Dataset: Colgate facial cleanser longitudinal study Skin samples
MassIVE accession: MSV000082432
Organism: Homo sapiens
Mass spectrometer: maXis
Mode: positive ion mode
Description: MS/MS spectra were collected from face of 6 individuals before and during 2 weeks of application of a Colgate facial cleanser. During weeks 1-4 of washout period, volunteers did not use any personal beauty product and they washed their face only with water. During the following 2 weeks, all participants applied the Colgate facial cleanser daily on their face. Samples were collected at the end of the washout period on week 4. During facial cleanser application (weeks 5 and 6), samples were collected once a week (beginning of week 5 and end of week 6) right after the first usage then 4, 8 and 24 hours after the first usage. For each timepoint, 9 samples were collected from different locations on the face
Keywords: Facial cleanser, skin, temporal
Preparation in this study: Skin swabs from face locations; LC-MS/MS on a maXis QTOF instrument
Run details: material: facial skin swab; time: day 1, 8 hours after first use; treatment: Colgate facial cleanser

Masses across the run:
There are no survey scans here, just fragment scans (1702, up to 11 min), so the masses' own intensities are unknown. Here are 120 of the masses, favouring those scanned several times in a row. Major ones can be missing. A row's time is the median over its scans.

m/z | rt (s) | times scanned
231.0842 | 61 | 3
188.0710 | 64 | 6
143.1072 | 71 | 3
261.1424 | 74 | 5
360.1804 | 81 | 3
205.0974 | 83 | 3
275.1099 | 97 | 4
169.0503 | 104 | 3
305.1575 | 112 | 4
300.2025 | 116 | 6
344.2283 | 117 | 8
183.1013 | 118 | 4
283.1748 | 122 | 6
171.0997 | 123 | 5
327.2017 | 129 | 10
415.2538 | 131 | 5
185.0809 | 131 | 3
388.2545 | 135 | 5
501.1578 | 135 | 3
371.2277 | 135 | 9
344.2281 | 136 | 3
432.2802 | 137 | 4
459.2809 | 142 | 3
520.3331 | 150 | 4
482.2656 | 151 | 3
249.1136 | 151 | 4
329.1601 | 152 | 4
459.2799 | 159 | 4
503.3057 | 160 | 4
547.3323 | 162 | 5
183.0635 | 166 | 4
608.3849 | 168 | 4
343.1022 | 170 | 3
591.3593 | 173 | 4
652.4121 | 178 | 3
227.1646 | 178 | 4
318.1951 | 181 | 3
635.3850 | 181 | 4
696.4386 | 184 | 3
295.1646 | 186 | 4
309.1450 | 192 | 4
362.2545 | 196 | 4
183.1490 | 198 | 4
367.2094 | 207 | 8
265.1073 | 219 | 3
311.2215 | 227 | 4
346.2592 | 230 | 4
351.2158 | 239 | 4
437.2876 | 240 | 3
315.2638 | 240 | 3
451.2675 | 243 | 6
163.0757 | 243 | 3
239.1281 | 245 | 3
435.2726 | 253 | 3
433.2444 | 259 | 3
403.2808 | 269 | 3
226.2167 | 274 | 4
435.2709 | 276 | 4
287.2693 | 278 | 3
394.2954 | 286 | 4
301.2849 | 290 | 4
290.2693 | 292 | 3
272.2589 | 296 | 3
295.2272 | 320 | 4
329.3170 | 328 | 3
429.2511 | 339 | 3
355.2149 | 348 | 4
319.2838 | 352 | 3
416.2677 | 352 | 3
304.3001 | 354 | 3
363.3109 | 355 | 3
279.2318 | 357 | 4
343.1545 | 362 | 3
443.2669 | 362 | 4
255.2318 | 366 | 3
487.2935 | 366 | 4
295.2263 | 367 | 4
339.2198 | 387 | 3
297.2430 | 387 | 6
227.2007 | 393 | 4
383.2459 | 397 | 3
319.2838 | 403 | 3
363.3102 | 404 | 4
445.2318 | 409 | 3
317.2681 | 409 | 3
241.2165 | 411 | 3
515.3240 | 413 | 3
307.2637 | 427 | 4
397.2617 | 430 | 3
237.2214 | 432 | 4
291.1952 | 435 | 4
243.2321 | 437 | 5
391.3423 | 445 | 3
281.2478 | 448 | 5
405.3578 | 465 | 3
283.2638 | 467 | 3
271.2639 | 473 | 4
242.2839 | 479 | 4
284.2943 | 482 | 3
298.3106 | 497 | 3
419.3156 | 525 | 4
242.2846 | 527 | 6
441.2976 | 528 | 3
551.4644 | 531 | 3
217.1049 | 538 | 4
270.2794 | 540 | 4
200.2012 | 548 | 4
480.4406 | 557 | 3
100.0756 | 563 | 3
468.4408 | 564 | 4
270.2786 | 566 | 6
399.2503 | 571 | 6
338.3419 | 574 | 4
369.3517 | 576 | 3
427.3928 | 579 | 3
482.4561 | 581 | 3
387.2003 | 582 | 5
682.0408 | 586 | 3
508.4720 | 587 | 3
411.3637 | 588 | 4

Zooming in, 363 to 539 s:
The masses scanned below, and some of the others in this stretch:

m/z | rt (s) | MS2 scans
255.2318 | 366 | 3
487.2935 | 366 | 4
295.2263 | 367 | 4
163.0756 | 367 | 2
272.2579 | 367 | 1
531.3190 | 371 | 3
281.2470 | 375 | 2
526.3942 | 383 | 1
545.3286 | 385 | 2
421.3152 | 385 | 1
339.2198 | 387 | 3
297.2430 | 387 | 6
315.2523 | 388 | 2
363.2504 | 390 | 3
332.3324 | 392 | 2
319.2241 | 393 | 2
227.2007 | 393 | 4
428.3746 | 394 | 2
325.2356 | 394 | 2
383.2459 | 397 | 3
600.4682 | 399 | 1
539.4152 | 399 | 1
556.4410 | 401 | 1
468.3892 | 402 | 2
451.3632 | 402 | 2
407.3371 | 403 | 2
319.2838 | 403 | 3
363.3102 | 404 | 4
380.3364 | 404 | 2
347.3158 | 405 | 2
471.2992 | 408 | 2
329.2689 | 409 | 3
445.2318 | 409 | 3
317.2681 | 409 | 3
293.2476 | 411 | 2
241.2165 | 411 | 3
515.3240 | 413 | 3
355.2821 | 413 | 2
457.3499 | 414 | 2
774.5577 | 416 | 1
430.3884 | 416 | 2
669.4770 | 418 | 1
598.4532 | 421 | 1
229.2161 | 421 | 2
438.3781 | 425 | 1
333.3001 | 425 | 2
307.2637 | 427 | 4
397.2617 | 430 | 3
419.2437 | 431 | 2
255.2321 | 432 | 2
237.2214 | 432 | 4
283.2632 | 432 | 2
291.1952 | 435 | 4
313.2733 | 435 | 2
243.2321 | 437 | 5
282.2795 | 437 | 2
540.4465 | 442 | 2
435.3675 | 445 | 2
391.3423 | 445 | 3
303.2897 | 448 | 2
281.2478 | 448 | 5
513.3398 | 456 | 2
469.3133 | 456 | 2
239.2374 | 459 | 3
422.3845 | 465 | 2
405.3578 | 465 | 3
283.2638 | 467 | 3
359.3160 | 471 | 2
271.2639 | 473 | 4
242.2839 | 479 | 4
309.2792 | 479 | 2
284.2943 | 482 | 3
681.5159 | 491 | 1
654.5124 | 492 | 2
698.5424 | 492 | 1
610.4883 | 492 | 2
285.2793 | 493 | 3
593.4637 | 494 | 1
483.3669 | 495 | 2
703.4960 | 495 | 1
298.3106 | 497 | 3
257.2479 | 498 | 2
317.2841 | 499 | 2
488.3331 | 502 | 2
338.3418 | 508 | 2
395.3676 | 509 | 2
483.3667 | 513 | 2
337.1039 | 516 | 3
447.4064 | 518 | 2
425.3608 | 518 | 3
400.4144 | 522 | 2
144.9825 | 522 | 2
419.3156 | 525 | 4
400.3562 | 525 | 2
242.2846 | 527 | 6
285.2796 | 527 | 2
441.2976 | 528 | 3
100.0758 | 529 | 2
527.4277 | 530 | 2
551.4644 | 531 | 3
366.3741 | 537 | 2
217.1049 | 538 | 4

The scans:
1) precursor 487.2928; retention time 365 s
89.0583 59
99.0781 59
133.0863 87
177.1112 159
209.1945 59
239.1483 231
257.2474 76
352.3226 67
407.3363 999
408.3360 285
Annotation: Tentative composition C30H44ClO3+. A better scan would help confirm this. Some main peaks are unassigned, so the spectrum may be mixed.

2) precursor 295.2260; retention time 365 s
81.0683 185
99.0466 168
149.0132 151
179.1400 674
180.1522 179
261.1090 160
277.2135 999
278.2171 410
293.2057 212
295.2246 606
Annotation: Likely formula C18H30O3 ([M+H]+, ion C18H31O3+).

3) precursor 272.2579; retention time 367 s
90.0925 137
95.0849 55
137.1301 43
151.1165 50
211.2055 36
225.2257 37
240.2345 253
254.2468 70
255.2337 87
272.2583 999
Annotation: Tentatively Myristoyl Ethanolamide, CCCCCCCCCCCCCC(=O)NCCO or a related isomer (C16H33NO2, [M+H]+). Confidence 0.58.
Peak formulas, by exact mass: m/z 90.0925 C4H12NO+ loss of C12H22O; m/z 95.0849 C7H11+; m/z 211.2055 C14H27O+ loss of C2H7NO; m/z 240.2345 C15H30NO+ loss of CH4O; m/z 254.2468 C16H32NO+ loss of H2O; m/z 255.2337 C16H31O2+ loss of NH3; m/z 272.2583 precursor

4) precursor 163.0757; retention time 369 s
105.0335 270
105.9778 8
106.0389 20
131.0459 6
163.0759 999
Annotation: Tentative composition C10H11O2+. Possibly formed in the source. Confidence 0.87.
Peak formulas, by exact mass: m/z 105.0335 C7H5O+ loss of C3H6O; m/z 163.0759 precursor

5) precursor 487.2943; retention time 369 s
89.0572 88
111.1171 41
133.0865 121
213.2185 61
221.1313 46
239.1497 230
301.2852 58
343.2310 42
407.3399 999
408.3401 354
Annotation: Tentative composition C30H44ClO3+. A better scan would help confirm this. Some main peaks are unassigned, so the spectrum may be mixed.

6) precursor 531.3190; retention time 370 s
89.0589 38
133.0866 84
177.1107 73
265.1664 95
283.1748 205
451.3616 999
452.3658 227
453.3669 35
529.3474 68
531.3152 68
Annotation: Tentatively CCCCCCCCCCCCOCCOCCOCCOCCOCCOCCOS(=O)(=O)O or a related isomer (C24H50O10S, [M+H]+). Confidence 0.63. Class: Organic sulfuric acids and derivatives.
Peak formulas, by exact mass: m/z 133.0866 C6H13O3+; m/z 265.1664 C12H25O6+; m/z 451.3616 C24H51O7+ loss of SO3; m/z 531.3152 precursor

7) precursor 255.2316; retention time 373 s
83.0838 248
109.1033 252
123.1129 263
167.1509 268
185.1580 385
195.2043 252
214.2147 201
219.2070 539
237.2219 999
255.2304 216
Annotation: Appears at about the same time as scan 3, and together they fit one molecule, C16H33NO2, as [M+H]+ there and [M+H-NH3]+ here. That would make the ion C16H31O2+.

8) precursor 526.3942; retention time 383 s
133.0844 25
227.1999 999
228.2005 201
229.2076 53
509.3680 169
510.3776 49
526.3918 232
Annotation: [M+NH4]+ of C26H52O9; probably CCCCCCCCCCCC(=O)OCCOCCOCCOCCOCCOCCOCCO or a near isomer. Confidence 0.71. Class: Fatty Acyls.
Peak formulas, by exact mass: m/z 227.1999 C14H27O2+; m/z 509.3680 C26H53O9+ loss of NH3; m/z 526.3918 precursor

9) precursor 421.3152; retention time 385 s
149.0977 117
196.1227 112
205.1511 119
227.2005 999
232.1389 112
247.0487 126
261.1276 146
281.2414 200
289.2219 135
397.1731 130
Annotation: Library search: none. No confident formula. Small ions: 149.0977 C10H13O+.

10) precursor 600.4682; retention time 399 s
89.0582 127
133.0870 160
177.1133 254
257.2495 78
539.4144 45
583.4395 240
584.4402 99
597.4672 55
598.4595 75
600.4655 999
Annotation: The ion is C30H66NO10+. Confidence 0.99.
Peak formulas, by exact mass: m/z 133.0870 C6H13O3+; m/z 177.1133 C8H17O4+; m/z 257.2495 C16H33O2+; m/z 539.4144 C28H59O9+ loss of C2H7NO; m/z 583.4395 C30H63O10+ loss of NH3

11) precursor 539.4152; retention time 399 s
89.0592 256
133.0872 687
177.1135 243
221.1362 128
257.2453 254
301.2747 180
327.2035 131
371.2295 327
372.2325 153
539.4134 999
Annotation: Tentatively Octaethylene glycol monododecyl ether, CCCCCCCCCCCCOCCOCCOCCOCCOCCOCCOCCOCCO or a related isomer (C28H58O9, [M+H]+). Confidence 0.60. Class: Organooxygen compounds. A better scan would help confirm this.
Peak formulas, by exact mass: m/z 89.0592 C4H9O2+; m/z 133.0872 C6H13O3+; m/z 177.1135 C8H17O4+; m/z 301.2747 C18H37O3+; m/z 327.2035 C14H31O8+; m/z 371.2295 C16H35O9+ loss of C12H24; m/z 539.4134 precursor

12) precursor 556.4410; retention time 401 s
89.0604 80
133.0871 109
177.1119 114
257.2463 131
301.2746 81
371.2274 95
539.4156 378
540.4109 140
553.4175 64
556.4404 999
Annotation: Comes out with scan 11, and the two masses fit one molecule, C28H58O9, as [M+H]+ there and [M+NH4]+ here. That would make the ion C28H62NO9+.
Peak formulas, by exact mass: m/z 89.0604 C4H9O2+; m/z 133.0871 C6H13O3+; m/z 177.1119 C8H17O4+; m/z 257.2463 C16H33O2+; m/z 301.2746 C18H37O3+; m/z 371.2274 C16H35O9+ loss of C12H27N; m/z 539.4156 C28H59O9+ loss of NH3; m/z 540.4109 C27H58NO9+ loss of CH4; m/z 556.4404 precursor

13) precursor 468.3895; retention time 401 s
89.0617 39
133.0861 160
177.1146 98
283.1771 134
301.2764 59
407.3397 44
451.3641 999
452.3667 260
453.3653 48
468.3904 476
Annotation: Tentatively Hexaethylene glycol monododecyl ether, CCCCCCCCCCCCOCCOCCOCCOCCOCCOCCO or a related isomer (C24H50O7, [M+NH4]+). Confidence 0.69. Class: Organooxygen compounds.
Peak formulas, by exact mass: m/z 283.1771 C12H27O7+ loss of C12H27N; m/z 407.3397 C22H47O6+ loss of C2H7NO; m/z 451.3641 C24H51O7+ loss of NH3; m/z 468.3904 precursor

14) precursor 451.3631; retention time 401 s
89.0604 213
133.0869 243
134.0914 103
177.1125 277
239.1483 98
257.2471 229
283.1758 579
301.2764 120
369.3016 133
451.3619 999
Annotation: Elutes with scan 13, and together they fit one molecule, C24H50O7, as [M+NH4]+ there and [M+H]+ here. The ion is then C24H51O7+.
Structure candidates for C24H50O7 [M+H]+, most likely first: Hexaethylene glycol monododecyl ether, CCCCCCCCCCCCOCCOCCOCCOCCOCCOCCO, p=0.36; other, p=0.64
Peak formulas, by exact mass: m/z 239.1483 C10H23O6+; m/z 257.2471 C16H33O2+ loss of C8H18O5; m/z 283.1758 C12H27O7+ loss of C12H24; m/z 301.2764 C18H37O3+ loss of C6H14O4; m/z 369.3016 C22H41O4+; m/z 451.3619 precursor

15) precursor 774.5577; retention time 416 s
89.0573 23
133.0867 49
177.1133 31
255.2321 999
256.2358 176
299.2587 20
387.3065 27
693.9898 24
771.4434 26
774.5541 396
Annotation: [M+NH4]+ of C38H76O14; probably CCCCCCCCCCCCCC(=O)OCCOCCOCCOCCOCCOCCOCCOCCOCCOCCOCCOCCO or a near isomer. Confidence 0.70.
Peak formulas, by exact mass: m/z 133.0867 C6H13O3+; m/z 255.2321 C16H31O2+; m/z 774.5541 precursor

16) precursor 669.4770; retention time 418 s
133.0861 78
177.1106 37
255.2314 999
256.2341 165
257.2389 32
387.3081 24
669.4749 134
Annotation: The ion is C34H69O12+. Confidence 0.99. Class: Fatty Acyls.
Peak formulas, by exact mass: m/z 133.0861 C6H13O3+; m/z 255.2314 C16H31O2+; m/z 669.4749 precursor

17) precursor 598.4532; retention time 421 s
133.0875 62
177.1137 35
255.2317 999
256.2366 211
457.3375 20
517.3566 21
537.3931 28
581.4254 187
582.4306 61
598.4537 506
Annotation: [M+NH4]+ of C30H60O10; probably CCCCCCCCCCCCCC(=O)OCCOCCOCCOCCOCCOCCOCCOCCO or a near isomer. Confidence 0.72. Class: Fatty Acyls.
Peak formulas, by exact mass: m/z 133.0875 C6H13O3+; m/z 255.2317 C16H31O2+; m/z 581.4254 C30H61O10+ loss of NH3; m/z 598.4537 precursor

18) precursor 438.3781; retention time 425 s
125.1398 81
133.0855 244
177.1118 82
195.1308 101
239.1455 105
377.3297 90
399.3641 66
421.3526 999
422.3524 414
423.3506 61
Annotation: The ion is C23H52NO6+. Confidence 0.99. Class: Organooxygen compounds.
Peak formulas, by exact mass: m/z 377.3297 C21H45O5+ loss of C2H7NO; m/z 421.3526 C23H49O6+ loss of NH3; m/z 422.3524 C22H48NO6+ loss of CH4

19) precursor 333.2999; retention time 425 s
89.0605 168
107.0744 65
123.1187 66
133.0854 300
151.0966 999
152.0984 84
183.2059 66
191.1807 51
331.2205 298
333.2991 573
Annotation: Likely formula C19H40O4 ([M+H]+, ion C19H41O4+). Confidence 0.94. Class: Organooxygen compounds.
Structure candidates for C19H40O4 [M+H]+, most likely first: 2-[2-(2-tridecoxyethoxy)ethoxy]ethanol, CCCCCCCCCCCCCOCCOCCOCCO, p=0.50; 2-[2-[2-(11-methyldodecoxy)ethoxy]ethoxy]ethanol, CC(C)CCCCCCCCCCOCCOCCOCCO, p=0.03; other, p=0.47
Peak formulas, by exact mass: m/z 151.0966 C6H15O4+ loss of C13H26; m/z 333.2991 precursor

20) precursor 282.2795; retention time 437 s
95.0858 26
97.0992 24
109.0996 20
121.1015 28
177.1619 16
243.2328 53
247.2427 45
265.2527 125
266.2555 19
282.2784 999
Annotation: The ion is C18H36NO+. Confidence 1.00.
Peak formulas, by exact mass: m/z 95.0858 C7H11+ loss of C11H25NO; m/z 121.1015 C9H13+; m/z 247.2427 C18H31+ loss of H2O + NH3; m/z 265.2527 C18H33O+ loss of NH3; m/z 282.2784 precursor

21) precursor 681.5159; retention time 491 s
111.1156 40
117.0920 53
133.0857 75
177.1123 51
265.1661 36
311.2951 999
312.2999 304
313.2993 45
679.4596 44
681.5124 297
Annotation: Tentatively CCCCCCCCCCCCCCCCCC(=O)OCCOCCOCCOCCOCCOCCOCCOCCOCCO or a related isomer (C36H72O11, [M+H]+). A better scan would help confirm this. Confidence 0.60.
Peak formulas, by exact mass: m/z 117.0920 C6H13O2+; m/z 133.0857 C6H13O3+; m/z 177.1123 C8H17O4+; m/z 311.2951 C20H39O2+; m/z 681.5124 precursor

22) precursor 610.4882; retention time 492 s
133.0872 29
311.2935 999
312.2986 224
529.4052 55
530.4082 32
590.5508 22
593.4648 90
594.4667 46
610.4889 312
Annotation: Tentatively CCCCCCCCCCCCCCCCCC(=O)OCCOCCOCCOCCOCCOCCOCCO or a related isomer (C32H64O9, [M+NH4]+). Confidence 0.57. Class: Fatty Acyls.
Peak formulas, by exact mass: m/z 311.2935 C20H39O2+; m/z 593.4648 C32H65O9+ loss of NH3; m/z 610.4889 precursor

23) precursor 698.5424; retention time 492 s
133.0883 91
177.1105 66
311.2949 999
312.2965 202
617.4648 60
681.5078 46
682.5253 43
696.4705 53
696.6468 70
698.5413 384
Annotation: Elutes with scan 21, and the two masses fit one molecule, C36H72O11, as [M+H]+ there and [M+NH4]+ here. That would make the ion C36H76NO11+.
Structure candidates for C36H72O11 [M+NH4]+, most likely first: CCCCCCCCCCCCCCCCCC(=O)OCCOCCOCCOCCOCCOCCOCCOCCOCCO, p=0.44; other, p=0.56
Peak formulas, by exact mass: m/z 311.2949 C20H39O2+; m/z 617.4648 C34H65O9+; m/z 698.5413 precursor

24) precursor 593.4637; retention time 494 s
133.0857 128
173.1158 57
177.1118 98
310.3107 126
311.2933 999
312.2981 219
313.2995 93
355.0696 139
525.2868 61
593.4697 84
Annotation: Comes out with scan 22, and the two masses fit one molecule, C32H64O9, as [M+NH4]+ there and [M+H]+ here. Tentatively CCCCCCCCCCCCCCCCCC(=O)OCCOCCOCCOCCOCCOCCOCCO or a related isomer (C32H64O9, [M+H]+). A better scan would help confirm this. Confidence 0.62.
Peak formulas, by exact mass: m/z 311.2933 C20H39O2+

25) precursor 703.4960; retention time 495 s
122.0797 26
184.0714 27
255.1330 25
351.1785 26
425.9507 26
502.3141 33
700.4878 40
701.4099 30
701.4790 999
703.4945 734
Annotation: Appears at about the same time as scan 21, and the two masses fit one molecule, C36H72O11, as [M+H]+ there and [M+Na]+ here. So this ion is probably C36H72NaO11+.

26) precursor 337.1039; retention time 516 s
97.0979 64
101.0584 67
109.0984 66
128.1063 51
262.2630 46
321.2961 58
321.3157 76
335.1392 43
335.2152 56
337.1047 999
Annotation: Tentative composition C18H18NaO5+. A better scan would help confirm this.

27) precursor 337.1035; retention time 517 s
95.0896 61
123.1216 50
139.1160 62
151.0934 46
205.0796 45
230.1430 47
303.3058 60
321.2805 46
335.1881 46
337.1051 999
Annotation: Tentative composition C18H18NaO5+. A better scan would help confirm this.

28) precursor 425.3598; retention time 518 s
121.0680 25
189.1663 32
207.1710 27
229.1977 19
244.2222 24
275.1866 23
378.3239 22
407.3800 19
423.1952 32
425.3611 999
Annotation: Tentative composition C26H49O4+. A better scan would help confirm this.

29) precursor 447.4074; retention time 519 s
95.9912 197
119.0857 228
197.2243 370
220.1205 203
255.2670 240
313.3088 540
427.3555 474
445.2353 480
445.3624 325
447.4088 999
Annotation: Tentative composition C26H55O5+. A better scan would help confirm this.

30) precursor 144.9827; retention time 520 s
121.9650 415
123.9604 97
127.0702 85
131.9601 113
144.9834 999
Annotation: Tentative composition C5H2N2NaS+. A better scan would help confirm this.

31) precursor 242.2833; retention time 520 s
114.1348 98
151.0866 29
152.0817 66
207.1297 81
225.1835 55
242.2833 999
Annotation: The ion is C16H36N+.

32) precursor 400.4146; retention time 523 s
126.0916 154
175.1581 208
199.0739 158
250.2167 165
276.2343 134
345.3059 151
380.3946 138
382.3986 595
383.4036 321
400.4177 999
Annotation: Tentative composition C25H54NO2+. A better scan would help confirm this.

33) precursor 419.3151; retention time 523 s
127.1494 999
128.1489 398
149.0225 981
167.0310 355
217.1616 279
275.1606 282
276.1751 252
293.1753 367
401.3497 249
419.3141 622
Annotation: Tentative composition C26H43O4+. A better scan would help confirm this.

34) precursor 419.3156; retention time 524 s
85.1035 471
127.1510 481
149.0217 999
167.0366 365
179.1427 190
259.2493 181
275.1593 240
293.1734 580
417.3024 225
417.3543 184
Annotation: The ion is C26H43O4+. A better scan would help confirm this. Some main peaks are unassigned, so the spectrum may be mixed.

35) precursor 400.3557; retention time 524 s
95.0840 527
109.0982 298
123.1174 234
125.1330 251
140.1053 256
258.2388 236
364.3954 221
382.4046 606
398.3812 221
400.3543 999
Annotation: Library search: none. No confident formula. Small ions: 125.1330 C9H17+, 123.1174 C9H15+.

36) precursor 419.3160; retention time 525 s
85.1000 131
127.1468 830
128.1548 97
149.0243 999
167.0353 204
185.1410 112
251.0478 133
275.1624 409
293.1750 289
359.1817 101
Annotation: The ion is C26H43O4+. A better scan would help confirm this.

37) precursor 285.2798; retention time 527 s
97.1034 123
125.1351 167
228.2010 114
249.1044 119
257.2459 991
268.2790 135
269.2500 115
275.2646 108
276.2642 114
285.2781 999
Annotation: The ion is C18H37O2+. A better scan would help confirm this.

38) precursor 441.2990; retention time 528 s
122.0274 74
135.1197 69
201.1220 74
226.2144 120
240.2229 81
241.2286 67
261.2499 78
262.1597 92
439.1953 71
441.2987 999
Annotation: Tentative composition C26H42NaO4+. Another ion of the same compound would help confirm this.

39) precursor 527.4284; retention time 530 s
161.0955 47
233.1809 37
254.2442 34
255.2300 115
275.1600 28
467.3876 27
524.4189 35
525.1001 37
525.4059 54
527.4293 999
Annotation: Tentative composition C29H60NaO6+. Another ion of the same compound would help confirm this.

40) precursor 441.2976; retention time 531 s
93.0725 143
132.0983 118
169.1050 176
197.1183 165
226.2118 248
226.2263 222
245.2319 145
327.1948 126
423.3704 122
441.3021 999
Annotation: Tentative composition C26H42NaO4+. Another ion of the same compound would help confirm this.

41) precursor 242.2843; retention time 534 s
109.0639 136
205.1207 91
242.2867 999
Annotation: The ion is C16H36N+. A better scan would help confirm this.

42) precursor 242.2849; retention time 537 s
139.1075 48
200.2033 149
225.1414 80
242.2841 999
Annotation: Tentative composition C16H36N+.

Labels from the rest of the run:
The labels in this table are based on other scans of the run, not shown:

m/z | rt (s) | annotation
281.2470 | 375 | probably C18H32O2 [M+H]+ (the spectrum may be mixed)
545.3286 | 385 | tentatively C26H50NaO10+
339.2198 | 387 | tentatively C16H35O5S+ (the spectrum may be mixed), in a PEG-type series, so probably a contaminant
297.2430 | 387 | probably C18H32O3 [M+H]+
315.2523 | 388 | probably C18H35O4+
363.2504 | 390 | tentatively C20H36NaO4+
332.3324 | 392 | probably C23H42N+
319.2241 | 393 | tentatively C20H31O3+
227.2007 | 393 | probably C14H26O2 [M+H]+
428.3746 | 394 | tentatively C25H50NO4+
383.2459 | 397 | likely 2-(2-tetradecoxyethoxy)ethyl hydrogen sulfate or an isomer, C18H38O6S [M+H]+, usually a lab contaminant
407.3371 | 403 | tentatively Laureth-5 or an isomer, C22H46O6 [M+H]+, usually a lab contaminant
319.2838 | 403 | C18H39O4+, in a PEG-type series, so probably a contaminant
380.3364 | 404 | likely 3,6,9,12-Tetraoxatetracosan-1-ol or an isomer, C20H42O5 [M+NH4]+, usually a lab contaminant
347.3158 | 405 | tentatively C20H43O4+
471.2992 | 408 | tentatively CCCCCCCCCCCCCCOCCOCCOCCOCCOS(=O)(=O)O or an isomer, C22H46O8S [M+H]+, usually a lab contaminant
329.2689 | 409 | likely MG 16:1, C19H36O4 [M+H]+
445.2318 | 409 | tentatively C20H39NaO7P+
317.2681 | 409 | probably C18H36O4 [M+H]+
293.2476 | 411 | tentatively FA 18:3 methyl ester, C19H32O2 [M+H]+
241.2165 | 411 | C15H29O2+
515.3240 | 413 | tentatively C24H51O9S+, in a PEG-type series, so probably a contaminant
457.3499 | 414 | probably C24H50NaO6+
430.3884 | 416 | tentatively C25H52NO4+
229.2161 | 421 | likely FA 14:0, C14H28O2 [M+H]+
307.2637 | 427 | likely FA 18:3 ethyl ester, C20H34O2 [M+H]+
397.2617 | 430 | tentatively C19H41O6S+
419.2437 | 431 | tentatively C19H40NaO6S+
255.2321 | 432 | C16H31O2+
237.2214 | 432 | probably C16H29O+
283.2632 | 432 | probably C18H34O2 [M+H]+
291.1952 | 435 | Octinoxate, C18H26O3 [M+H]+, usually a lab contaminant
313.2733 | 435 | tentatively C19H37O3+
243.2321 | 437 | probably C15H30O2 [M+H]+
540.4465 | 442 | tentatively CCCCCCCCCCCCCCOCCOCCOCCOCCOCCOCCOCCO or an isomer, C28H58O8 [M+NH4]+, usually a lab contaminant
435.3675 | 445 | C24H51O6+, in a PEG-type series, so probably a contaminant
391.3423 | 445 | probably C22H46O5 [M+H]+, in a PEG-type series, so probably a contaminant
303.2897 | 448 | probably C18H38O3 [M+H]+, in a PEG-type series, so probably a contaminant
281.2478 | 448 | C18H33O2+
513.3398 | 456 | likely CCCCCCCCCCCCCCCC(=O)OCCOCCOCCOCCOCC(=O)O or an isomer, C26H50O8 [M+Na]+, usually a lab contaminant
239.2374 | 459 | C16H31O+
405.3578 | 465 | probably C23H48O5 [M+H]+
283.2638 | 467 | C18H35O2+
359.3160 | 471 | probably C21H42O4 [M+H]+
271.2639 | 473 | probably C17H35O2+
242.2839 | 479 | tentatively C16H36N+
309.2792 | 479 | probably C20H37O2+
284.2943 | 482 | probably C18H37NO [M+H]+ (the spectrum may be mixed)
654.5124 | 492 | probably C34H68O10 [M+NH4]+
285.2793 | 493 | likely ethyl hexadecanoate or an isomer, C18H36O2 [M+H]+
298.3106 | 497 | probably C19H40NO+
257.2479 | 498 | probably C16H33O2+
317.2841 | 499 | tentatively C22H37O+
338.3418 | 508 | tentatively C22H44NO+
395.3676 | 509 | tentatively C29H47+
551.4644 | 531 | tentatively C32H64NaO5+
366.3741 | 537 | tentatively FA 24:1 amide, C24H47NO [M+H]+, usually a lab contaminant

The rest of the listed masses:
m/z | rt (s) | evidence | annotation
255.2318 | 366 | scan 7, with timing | probably [M+H-NH3]+ of the molecule that gives 272.2579 (tentatively Myristoyl Ethanolamide or an isomer)
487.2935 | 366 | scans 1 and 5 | tentatively C30H44ClO3+ (the spectrum may be mixed)
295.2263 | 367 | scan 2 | probably C18H30O3 [M+H]+
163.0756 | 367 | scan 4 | tentatively C10H11O2+
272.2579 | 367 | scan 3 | tentatively Myristoyl Ethanolamide or an isomer, C16H33NO2 [M+H]+
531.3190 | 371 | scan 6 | tentatively CCCCCCCCCCCCOCCOCCOCCOCCOCCOCCOS(=O)(=O)O or an isomer, C24H50O10S [M+H]+, usually a lab contaminant
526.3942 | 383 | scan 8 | likely CCCCCCCCCCCC(=O)OCCOCCOCCOCCOCCOCCOCCO or an isomer, C26H52O9 [M+NH4]+, usually a lab contaminant
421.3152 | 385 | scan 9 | unknown
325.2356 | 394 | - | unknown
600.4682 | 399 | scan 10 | C30H66NO10+, in a PEG-type series, so probably a contaminant
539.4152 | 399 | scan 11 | tentatively Octaethylene glycol monododecyl ether or an isomer, C28H58O9 [M+H]+, usually a lab contaminant
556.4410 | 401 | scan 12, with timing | probably [M+NH4]+ of the molecule that gives 539.4152 (tentatively Octaethylene glycol monododecyl ether or an isomer), usually a lab contaminant
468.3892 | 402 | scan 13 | tentatively Hexaethylene glycol monododecyl ether or an isomer, C24H50O7 [M+NH4]+, usually a lab contaminant
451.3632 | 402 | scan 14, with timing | probably [M+H]+ of the molecule that gives 468.3892 (tentatively Hexaethylene glycol monododecyl ether or an isomer), usually a lab contaminant
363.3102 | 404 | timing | probably [M+H]+ of the molecule that gives 380.3364 (likely 3,6,9,12-Tetraoxatetracosan-1-ol or an isomer), usually a lab contaminant
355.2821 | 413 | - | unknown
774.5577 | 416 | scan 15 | likely CCCCCCCCCCCCCC(=O)OCCOCCOCCOCCOCCOCCOCCOCCOCCOCCOCCOCCO or an isomer, C38H76O14 [M+NH4]+, usually a lab contaminant
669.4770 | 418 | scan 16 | C34H69O12+
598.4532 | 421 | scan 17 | likely CCCCCCCCCCCCCC(=O)OCCOCCOCCOCCOCCOCCOCCOCCO or an isomer, C30H60O10 [M+NH4]+, usually a lab contaminant
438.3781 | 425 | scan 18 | C23H52NO6+
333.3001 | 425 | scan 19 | probably C19H40O4 [M+H]+
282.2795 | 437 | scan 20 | C18H36NO+
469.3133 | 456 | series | probably an ethoxylated polymer, one of a series 44.026 Da apart in neutral mass
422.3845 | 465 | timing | probably [M+NH4]+ of the molecule that gives 405.3578 (C23H48O5)
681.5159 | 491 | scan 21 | tentatively CCCCCCCCCCCCCCCCCC(=O)OCCOCCOCCOCCOCCOCCOCCOCCOCCO or an isomer, C36H72O11 [M+H]+, usually a lab contaminant
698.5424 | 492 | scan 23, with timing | probably [M+NH4]+ of the molecule that gives 681.5159 (C36H72O11), usually a lab contaminant
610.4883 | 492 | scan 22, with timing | probably [M+NH4]+ of the molecule that gives 593.4637 (tentatively CCCCCCCCCCCCCCCCCC(=O)OCCOCCOCCOCCOCCOCCOCCO or an isomer), usually a lab contaminant
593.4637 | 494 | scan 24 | tentatively CCCCCCCCCCCCCCCCCC(=O)OCCOCCOCCOCCOCCOCCOCCO or an isomer, C32H64O9 [M+H]+, usually a lab contaminant
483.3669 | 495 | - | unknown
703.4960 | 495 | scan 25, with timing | probably [M+Na]+ of the molecule that gives 681.5159 (C36H72O11), usually a lab contaminant
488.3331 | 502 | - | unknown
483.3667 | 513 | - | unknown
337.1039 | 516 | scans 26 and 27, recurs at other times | tentatively C18H18NaO5+ (perhaps background, or a peak's tail)
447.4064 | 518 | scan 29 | tentatively C26H55O5+
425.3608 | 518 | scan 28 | tentatively C26H49O4+
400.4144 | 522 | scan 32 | tentatively C25H54NO2+
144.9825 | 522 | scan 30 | tentatively C5H2N2NaS+
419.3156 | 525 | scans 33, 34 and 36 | tentatively C26H43O4+
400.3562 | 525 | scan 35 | unknown
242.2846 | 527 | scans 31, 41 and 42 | probably C16H36N+
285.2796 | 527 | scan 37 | probably C18H37O2+
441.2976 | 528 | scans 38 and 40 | tentatively C26H42NaO4+
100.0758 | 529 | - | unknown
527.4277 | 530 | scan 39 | tentatively C29H60NaO6+
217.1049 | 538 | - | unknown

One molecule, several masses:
- At 367 s, 2 masses probably come from one molecule, tentatively Myristoyl Ethanolamide or an isomer (C16H33NO2): 272.2579 [M+H]+ and 255.2318 [M+H-NH3]+.
- At 399 s, 2 masses probably come from one molecule, tentatively Octaethylene glycol monododecyl ether or an isomer (C28H58O9), usually a lab contaminant: 539.4152 [M+H]+ and 556.4410 [M+NH4]+.
- At 402 s, 2 masses probably come from one molecule, tentatively Hexaethylene glycol monododecyl ether or an isomer (C24H50O7), usually a lab contaminant: 468.3892 [M+NH4]+ and 451.3632 [M+H]+.
- At 404 s, 2 masses probably come from one molecule, likely 3,6,9,12-Tetraoxatetracosan-1-ol or an isomer (C20H42O5), usually a lab contaminant: 380.3364 [M+NH4]+ and 363.3102 [M+H]+.
- At 465 s, 2 masses probably come from one molecule, C23H48O5: 405.3578 [M+H]+ and 422.3845 [M+NH4]+.
- At 491 s, 3 masses probably come from one molecule, tentatively CCCCCCCCCCCCCCCCCC(=O)OCCOCCOCCOCCOCCOCCOCCOCCOCCO or an isomer (C36H72O11), usually a lab contaminant: 681.5159 [M+H]+, 703.4960 [M+Na]+ and 698.5424 [M+NH4]+.
- At 494 s, 2 masses probably come from one molecule, tentatively CCCCCCCCCCCCCCCCCC(=O)OCCOCCOCCOCCOCCOCCOCCO or an isomer (C32H64O9), usually a lab contaminant: 593.4637 [M+H]+ and 610.4883 [M+NH4]+.